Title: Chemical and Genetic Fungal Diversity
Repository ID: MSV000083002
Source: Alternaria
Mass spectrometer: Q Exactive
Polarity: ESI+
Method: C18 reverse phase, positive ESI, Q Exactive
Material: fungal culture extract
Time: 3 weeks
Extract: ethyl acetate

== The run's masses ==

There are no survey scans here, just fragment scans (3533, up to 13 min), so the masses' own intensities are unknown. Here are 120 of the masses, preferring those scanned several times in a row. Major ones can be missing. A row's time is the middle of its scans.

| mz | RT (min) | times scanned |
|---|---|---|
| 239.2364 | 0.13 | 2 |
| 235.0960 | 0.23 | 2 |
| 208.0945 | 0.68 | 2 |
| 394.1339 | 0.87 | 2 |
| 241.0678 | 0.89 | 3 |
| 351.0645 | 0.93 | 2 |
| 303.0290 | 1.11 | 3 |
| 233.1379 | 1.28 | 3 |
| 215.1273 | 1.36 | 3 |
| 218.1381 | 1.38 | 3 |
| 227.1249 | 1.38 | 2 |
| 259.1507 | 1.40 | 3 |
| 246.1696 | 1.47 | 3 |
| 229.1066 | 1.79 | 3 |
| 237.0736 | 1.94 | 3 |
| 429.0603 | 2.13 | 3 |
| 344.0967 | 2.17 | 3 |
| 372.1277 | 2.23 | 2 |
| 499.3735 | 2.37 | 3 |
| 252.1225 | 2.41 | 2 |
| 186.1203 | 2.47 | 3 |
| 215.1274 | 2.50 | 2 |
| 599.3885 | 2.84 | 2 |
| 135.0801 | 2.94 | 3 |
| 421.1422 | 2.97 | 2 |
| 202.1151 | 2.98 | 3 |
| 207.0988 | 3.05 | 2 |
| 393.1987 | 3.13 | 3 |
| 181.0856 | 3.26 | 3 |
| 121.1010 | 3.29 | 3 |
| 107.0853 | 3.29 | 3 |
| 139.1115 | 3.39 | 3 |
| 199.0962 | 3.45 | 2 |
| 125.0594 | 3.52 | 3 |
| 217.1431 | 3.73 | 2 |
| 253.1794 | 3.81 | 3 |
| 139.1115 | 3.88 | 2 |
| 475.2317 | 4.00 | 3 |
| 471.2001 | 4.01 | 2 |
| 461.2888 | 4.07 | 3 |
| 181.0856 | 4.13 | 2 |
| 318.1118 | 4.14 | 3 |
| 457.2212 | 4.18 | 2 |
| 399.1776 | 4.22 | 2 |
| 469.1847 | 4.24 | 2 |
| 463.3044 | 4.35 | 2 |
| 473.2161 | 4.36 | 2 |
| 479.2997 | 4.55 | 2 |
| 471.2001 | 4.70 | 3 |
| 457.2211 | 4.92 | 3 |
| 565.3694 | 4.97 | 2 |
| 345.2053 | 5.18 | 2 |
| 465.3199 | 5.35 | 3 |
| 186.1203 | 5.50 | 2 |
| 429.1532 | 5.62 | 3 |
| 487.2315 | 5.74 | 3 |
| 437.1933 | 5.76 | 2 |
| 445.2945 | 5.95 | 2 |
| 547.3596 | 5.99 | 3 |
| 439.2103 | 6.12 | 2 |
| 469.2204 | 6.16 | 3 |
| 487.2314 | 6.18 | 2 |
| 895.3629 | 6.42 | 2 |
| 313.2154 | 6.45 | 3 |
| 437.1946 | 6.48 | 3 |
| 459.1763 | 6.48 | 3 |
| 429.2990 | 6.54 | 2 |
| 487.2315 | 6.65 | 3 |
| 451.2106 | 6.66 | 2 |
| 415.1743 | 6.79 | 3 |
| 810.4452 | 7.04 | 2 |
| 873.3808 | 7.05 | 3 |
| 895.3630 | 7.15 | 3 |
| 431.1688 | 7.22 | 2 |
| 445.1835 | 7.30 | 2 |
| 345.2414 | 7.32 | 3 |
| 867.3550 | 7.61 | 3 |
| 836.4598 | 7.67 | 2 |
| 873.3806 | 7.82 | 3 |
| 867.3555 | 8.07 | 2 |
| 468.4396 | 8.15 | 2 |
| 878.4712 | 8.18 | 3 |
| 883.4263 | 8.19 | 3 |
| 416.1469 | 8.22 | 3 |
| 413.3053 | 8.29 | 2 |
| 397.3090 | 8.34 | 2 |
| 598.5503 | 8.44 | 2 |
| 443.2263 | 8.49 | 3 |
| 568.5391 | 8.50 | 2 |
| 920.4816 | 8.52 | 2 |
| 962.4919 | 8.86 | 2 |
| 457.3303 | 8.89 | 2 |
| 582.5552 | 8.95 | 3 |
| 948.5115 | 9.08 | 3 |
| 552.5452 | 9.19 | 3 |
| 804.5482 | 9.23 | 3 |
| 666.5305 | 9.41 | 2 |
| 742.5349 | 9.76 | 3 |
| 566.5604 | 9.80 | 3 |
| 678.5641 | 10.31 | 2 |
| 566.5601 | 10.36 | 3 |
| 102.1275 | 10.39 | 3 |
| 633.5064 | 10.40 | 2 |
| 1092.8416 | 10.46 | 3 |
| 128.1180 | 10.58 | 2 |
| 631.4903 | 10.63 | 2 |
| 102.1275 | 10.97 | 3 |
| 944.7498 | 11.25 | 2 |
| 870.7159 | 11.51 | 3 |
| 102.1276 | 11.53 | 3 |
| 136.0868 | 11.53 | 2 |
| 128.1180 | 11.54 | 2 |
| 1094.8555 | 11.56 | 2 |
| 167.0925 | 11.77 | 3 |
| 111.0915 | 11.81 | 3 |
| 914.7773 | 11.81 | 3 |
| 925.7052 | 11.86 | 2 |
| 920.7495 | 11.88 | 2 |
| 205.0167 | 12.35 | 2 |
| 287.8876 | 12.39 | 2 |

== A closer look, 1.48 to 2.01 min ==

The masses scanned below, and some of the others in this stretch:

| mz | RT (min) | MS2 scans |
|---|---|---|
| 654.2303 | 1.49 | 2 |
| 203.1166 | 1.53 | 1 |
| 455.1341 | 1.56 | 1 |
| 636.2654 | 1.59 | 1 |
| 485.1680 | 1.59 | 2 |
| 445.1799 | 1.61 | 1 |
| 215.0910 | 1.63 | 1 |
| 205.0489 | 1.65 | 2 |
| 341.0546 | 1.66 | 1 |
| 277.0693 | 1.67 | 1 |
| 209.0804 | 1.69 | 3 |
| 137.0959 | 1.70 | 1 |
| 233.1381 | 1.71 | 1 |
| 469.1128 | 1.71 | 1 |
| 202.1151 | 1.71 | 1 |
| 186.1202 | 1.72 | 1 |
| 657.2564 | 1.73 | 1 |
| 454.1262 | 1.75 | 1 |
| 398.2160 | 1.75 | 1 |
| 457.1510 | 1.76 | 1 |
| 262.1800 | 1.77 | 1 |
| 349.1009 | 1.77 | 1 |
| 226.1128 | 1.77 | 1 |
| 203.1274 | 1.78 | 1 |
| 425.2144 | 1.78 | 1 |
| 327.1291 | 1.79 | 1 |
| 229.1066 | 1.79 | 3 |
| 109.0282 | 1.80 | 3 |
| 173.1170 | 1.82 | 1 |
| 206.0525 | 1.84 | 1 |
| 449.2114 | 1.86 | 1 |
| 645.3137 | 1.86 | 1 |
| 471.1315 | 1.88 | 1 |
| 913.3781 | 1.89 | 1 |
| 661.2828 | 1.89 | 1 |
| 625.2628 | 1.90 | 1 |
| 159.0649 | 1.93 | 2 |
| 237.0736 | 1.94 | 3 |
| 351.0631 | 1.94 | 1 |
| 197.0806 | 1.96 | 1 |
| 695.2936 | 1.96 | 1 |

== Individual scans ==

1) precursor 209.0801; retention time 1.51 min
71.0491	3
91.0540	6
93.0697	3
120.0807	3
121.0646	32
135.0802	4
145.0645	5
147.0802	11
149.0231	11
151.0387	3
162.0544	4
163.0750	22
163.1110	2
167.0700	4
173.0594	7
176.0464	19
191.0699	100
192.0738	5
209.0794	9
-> Ion C11H13O4+, likely [M+H]+ of C11H12O4; structure open.
Annotated peaks: 91.0540 = C7H7+ (C4H6O4 lost); 121.0646 = C8H9O+ (C3H4O3 lost); 145.0645 = C10H9O+ (CH2O2 + H2O lost); 147.0802 = C10H11O+ (CH2O3 lost); 149.0231 = C8H5O3+ (C3H8O lost); 163.0750 = C10H11O2+ (CH2O2 lost); 173.0594 = C11H9O2+ (2 H2O lost); 176.0464 = C10H8O3+•; 191.0699 = C11H11O3+ (H2O lost); 209.0794 = C11H13O4+ precursor

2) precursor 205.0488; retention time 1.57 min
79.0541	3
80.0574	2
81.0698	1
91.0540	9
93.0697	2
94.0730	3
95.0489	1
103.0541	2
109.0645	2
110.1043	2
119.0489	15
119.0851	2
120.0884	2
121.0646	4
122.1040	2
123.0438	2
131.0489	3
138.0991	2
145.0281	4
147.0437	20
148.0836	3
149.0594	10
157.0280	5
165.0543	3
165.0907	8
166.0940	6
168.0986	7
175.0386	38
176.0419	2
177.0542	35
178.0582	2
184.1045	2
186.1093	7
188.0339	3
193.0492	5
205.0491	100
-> The ion is C11H9O4+.
Annotated peaks: 91.0540 = C7H7+ (C4H2O4 lost); 103.0541 = C8H7+ (C3H2O4 lost); 119.0489 = C8H7O+ (C3H2O3 lost); 121.0646 = C8H9O+ (C3O3 lost); 123.0438 = C7H7O2+ (C4H2O2 lost); 131.0489 = C9H7O+ (C2H2O3 lost); 145.0281 = C9H5O2+ (C2H4O2 lost); 147.0437 = C9H7O2+ (C2H2O2 lost); 149.0594 = C9H9O2+ (C2O2 lost); 175.0386 = C10H7O3+ (CH2O lost); 177.0542 = C10H9O3+ (CO lost); 205.0491 = C11H9O4+ precursor

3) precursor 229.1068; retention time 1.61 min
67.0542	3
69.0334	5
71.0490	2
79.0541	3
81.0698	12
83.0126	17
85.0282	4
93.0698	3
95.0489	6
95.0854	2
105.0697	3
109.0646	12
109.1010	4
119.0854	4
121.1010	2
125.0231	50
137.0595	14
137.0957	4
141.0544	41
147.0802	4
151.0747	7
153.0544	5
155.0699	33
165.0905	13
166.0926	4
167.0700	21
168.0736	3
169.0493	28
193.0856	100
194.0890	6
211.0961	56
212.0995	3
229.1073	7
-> The ion is C11H17O5+.
Annotated peaks: 69.0334 = C4H5O+ (C7H12O4 lost); 81.0698 = C6H9+ (C5H8O5 lost); 83.0126 = C4H3O2+ (C7H14O3 lost); 85.0282 = C4H5O2+ (C7H12O3 lost); 95.0489 = C6H7O+ (C5H10O4 lost); 109.0646 = C7H9O+ (C4H8O4 lost); 109.1010 = C8H13+ (C3H4O5 lost); 125.0231 = C6H5O3+ (C5H12O2 lost); 137.0595 = C8H9O2+ (C3H8O3 lost); 141.0544 = C7H9O3+ (C4H8O2 lost); 147.0802 = C10H11O+; 151.0747 = C9H11O2+ (C2H6O3 lost); 153.0544 = C8H9O3+ (C3H8O2 lost); 155.0699 = C8H11O3+ (C3H6O2 lost); 165.0905 = C10H13O2+ (CH2O2 + H2O lost); 167.0700 = C9H11O3+ (C2H6O2 lost); 169.0493 = C8H9O4+ (C3H8O lost); 193.0856 = C11H13O3+ (2 H2O lost); 211.0961 = C11H15O4+ (H2O lost); 229.1073 = C11H17O5+ precursor

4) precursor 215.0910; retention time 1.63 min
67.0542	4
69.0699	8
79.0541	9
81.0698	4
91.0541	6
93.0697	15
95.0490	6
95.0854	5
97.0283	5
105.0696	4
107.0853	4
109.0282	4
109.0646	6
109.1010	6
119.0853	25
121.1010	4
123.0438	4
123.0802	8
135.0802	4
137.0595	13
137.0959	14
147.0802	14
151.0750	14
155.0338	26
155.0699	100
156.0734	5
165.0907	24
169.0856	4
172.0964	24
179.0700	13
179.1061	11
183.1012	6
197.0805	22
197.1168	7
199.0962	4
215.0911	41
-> Ion C10H15O5+, likely [M+H]+ of C10H14O5; structure open.
Annotated peaks: 69.0699 = C5H9+ (C5H6O5 lost); 79.0541 = C6H7+ (C4H8O5 lost); 81.0698 = C6H9+ (C4H6O5 lost); 91.0541 = C7H7+ (C3H8O5 lost); 93.0697 = C7H9+ (C3H6O5 lost); 95.0490 = C6H7O+ (C4H8O4 lost); 95.0854 = C7H11+ (C3H4O5 lost); 97.0283 = C5H5O2+ (C5H10O3 lost); 109.0646 = C7H9O+ (C3H6O4 lost); 109.1010 = C8H13+ (C2H2O5 lost); 119.0853 = C9H11+ (CH4O5 lost); 123.0438 = C7H7O2+ (C3H8O3 lost); 123.0802 = C8H11O+ (C2H4O4 lost); 137.0595 = C8H9O2+ (C2H6O3 lost); 137.0959 = C9H13O+ (CH2O4 lost); 151.0750 = C9H11O2+ (CH2O2 + H2O lost); 155.0338 = C7H7O4+ (C3H8O lost); 155.0699 = C8H11O3+ (C2H4O2 lost); 169.0856 = C9H13O3+ (CH2O2 lost); 179.0700 = C10H11O3+ (2 H2O lost); 197.0805 = C10H13O4+ (H2O lost); 215.0911 = C10H15O5+ precursor

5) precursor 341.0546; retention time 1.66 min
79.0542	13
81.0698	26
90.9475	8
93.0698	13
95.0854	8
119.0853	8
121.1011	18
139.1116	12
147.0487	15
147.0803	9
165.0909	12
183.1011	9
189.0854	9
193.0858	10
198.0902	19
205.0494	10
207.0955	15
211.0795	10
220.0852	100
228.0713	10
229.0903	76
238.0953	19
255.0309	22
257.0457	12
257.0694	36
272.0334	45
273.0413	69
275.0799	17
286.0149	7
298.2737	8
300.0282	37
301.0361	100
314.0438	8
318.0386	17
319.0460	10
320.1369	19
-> Reads as calcium adduct ion (CaC14H16NO5Na+).

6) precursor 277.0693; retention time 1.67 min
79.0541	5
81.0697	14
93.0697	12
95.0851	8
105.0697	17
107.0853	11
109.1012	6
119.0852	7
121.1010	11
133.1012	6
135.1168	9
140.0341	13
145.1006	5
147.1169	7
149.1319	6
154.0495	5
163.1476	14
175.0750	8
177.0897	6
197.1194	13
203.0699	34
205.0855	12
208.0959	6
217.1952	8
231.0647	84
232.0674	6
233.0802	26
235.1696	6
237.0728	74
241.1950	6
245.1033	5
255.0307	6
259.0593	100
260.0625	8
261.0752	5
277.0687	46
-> Ion C14H13O6+, likely [M+H]+ of C14H12O6; structure open.
Annotated peaks: 79.0541 = C6H7+ (C8H6O6 lost); 81.0697 = C6H9+ (C8H4O6 lost); 93.0697 = C7H9+ (C7H4O6 lost); 105.0697 = C8H9+ (C6H4O6 lost); 145.1006 = C11H13+ (C3O6 lost); 175.0750 = C11H11O2+ (C3H2O4 lost); 177.0897 = C11H13O2+ (C3O4 lost); 203.0699 = C12H11O3+ (C2H2O3 lost); 205.0855 = C12H13O3+ (C2O3 lost); 231.0647 = C13H11O4+ (CH2O2 lost); 233.0802 = C13H13O4+ (CO2 lost); 259.0593 = C14H11O5+ (H2O lost); 277.0687 = C14H13O6+ precursor

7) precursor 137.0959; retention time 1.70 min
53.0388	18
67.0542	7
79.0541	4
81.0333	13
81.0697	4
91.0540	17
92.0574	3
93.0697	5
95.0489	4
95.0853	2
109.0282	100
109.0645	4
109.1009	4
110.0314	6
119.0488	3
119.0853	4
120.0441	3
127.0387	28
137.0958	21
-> The ion is C9H13O+.

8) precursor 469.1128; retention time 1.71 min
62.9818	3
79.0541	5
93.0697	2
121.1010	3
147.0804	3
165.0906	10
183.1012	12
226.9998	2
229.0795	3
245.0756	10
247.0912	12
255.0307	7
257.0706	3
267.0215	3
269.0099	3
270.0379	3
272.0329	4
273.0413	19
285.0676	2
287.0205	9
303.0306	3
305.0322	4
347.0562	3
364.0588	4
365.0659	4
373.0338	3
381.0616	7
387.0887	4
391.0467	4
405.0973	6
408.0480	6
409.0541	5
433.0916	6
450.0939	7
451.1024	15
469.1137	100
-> Losses from the precursor: H2O to 451.1024, 2 H2O to 433.0916, CH2O2 + H2O to 405.0973. Tentative formulas, best first: C25H17N4O6+ 0.54; C22H23ClN2NaO6+ 0.23. Top candidate: [M+H]+ of C25H16N4O6. Assuming C25H17N4O6+: fragments: 451.1024 C25H15N4O5+, 433.0916 C25H13N4O4+, 405.0973 C24H13N4O3+, 257.0706 C17H9N2O+, 79.0541 C6H7+.

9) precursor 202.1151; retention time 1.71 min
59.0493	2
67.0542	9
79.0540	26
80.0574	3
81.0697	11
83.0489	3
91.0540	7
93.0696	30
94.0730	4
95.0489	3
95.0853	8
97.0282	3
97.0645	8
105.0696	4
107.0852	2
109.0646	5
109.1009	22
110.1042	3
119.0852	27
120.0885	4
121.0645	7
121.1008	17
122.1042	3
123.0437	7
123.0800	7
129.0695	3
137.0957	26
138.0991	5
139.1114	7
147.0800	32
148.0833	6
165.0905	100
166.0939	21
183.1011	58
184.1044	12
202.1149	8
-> Ion C10H17O4+, likely [M+H]+ of C10H16O4; structure open. What was isolated is the M+1 isotope of that ion.

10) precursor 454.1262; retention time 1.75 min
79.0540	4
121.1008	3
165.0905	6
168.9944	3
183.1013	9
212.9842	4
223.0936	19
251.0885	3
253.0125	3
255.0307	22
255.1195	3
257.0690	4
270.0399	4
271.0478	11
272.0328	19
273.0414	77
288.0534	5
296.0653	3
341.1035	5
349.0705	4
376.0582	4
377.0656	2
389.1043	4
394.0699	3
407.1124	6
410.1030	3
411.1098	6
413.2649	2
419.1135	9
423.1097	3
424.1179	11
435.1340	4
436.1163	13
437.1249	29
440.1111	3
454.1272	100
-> Losses from the precursor: H2O to 436.1163. Tentative formulas, best first: C19H24N3O8S+ 0.32.

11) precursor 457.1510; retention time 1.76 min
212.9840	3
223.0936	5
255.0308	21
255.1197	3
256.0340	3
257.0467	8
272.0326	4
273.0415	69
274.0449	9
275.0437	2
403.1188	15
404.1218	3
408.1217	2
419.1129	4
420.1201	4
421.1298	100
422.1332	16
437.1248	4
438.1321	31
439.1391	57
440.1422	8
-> Losses from the precursor: 2 H2O to 421.1298, 3 H2O to 403.1188.

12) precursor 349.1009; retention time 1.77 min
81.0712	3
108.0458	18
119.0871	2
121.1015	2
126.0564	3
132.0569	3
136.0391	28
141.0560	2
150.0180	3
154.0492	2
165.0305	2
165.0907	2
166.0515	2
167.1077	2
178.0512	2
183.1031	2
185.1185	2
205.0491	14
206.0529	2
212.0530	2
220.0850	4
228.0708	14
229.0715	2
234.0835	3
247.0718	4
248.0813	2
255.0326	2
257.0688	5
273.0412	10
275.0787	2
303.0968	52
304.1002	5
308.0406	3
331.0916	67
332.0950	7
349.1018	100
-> The ion is C16H17N2O7+.
Annotated peaks: 136.0391 = C7H6NO2+; 205.0491 = C11H9O4+ (C5H8N2O3 lost); 247.0718 = C12H11N2O4+ (C4H6O3 lost); 303.0968 = C15H15N2O5+ (CH2O2 lost); 331.0916 = C16H15N2O6+ (H2O lost); 349.1018 = C16H17N2O7+ precursor

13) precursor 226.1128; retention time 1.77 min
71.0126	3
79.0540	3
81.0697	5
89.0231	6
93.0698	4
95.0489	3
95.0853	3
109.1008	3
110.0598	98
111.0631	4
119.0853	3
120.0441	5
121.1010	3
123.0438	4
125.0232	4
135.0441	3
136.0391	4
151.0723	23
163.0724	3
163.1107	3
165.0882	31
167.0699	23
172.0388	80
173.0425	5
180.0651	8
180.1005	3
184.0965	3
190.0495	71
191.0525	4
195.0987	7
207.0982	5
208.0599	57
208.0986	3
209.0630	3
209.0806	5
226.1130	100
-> Unknown.

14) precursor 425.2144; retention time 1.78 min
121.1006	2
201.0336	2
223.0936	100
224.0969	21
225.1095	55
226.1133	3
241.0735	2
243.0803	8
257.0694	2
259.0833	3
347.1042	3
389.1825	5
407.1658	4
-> Tentative composition C20H34NaO8+.
Annotated peaks: 223.0936 = C10H16NaO4+; 225.1095 = C10H18NaO4+

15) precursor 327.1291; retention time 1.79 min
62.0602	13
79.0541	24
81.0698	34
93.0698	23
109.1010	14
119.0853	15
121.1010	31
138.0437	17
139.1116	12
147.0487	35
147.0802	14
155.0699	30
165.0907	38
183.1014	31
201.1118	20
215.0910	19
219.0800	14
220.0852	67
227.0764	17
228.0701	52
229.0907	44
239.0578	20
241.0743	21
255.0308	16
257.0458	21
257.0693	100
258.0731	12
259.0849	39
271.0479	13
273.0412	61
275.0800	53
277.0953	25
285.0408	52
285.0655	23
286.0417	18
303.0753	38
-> Small ions: 119.0853 C9H11+, 109.1010 C8H13+, 93.0698 C7H9+, 81.0698 C6H9+, 79.0541 C6H7+, 62.0602 C2H8NO+.

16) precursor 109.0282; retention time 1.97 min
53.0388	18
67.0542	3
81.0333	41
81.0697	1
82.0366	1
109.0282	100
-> The ion is C6H5O2+.
Annotated peaks: 53.0388 = C4H5+ (C2O2 lost); 81.0333 = C5H5O+ (CO lost); 109.0282 = C6H5O2+ precursor

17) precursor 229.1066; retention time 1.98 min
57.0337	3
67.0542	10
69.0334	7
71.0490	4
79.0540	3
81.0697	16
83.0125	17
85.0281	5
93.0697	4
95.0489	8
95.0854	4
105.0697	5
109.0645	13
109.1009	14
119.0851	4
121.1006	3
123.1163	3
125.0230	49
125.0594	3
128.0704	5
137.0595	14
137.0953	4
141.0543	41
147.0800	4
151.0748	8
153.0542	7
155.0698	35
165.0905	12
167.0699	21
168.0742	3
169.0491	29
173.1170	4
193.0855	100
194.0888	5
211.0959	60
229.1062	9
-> The ion is C11H17O5+.
Annotated peaks: 67.0542 = C5H7+ (C6H10O5 lost); 69.0334 = C4H5O+ (C7H12O4 lost); 71.0490 = C4H7O+ (C7H10O4 lost); 81.0697 = C6H9+ (C5H8O5 lost); 83.0125 = C4H3O2+ (C7H14O3 lost); 85.0281 = C4H5O2+ (C7H12O3 lost); 93.0697 = C7H9+ (C4H8O5 lost); 95.0489 = C6H7O+ (C5H10O4 lost); 95.0854 = C7H11+ (C4H6O5 lost); 105.0697 = C8H9+ (C3H8O5 lost); 109.0645 = C7H9O+ (C4H8O4 lost); 109.1009 = C8H13+ (C3H4O5 lost); 119.0851 = C9H11+ (C2H6O5 lost); 125.0230 = C6H5O3+ (C5H12O2 lost); 137.0595 = C8H9O2+ (C3H8O3 lost); 137.0953 = C9H13O+ (C2H4O4 lost); 141.0543 = C7H9O3+ (C4H8O2 lost); 147.0800 = C10H11O+; 151.0748 = C9H11O2+ (C2H6O3 lost); 153.0542 = C8H9O3+ (C3H8O2 lost); 155.0698 = C8H11O3+ (C3H6O2 lost); 165.0905 = C10H13O2+ (CH2O2 + H2O lost); 167.0699 = C9H11O3+ (C2H6O2 lost); 169.0491 = C8H9O4+ (C3H8O lost); 173.1170 = C9H17O3+ (C2O2 lost); 193.0855 = C11H13O3+ (2 H2O lost); 211.0959 = C11H15O4+ (H2O lost); 229.1062 = C11H17O5+ precursor

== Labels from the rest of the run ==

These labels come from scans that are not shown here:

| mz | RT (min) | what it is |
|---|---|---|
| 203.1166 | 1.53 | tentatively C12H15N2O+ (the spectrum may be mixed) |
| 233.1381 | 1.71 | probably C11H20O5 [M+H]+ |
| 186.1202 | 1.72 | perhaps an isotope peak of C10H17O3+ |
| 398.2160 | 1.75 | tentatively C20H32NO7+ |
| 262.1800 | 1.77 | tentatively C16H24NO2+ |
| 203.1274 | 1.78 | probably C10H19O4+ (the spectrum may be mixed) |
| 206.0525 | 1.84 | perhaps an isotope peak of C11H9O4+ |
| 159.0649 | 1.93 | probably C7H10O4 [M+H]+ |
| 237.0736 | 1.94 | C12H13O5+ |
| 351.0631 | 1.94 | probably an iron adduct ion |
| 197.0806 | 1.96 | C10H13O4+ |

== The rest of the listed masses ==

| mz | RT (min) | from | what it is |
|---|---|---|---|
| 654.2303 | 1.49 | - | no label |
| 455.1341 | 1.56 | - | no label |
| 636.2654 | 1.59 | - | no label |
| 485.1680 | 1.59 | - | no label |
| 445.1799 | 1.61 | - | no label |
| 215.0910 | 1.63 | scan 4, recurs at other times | probably C10H14O5 [M+H]+ (perhaps background, or a peak's tail) |
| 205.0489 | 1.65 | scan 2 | C11H9O4+ |
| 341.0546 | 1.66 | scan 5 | probably a calcium adduct ion |
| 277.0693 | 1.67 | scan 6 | probably C14H12O6 [M+H]+ |
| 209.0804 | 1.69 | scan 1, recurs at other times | probably C11H12O4 [M+H]+ (perhaps background, or a peak's tail) |
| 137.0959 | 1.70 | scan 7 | probably C9H13O+ |
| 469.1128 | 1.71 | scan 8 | no label |
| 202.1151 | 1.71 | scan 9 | perhaps an isotope peak of C10H17O4+ |
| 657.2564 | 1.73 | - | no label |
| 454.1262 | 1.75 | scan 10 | no label |
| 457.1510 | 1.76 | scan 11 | no label |
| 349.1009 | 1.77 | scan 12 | C16H17N2O7+ |
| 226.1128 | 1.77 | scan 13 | no label |
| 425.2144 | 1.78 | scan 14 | tentatively C20H34NaO8+ |
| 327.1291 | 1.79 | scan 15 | no label |
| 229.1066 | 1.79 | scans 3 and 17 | C11H17O5+ |
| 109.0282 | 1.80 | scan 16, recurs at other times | C6H5O2+ (perhaps background, or a peak's tail) |
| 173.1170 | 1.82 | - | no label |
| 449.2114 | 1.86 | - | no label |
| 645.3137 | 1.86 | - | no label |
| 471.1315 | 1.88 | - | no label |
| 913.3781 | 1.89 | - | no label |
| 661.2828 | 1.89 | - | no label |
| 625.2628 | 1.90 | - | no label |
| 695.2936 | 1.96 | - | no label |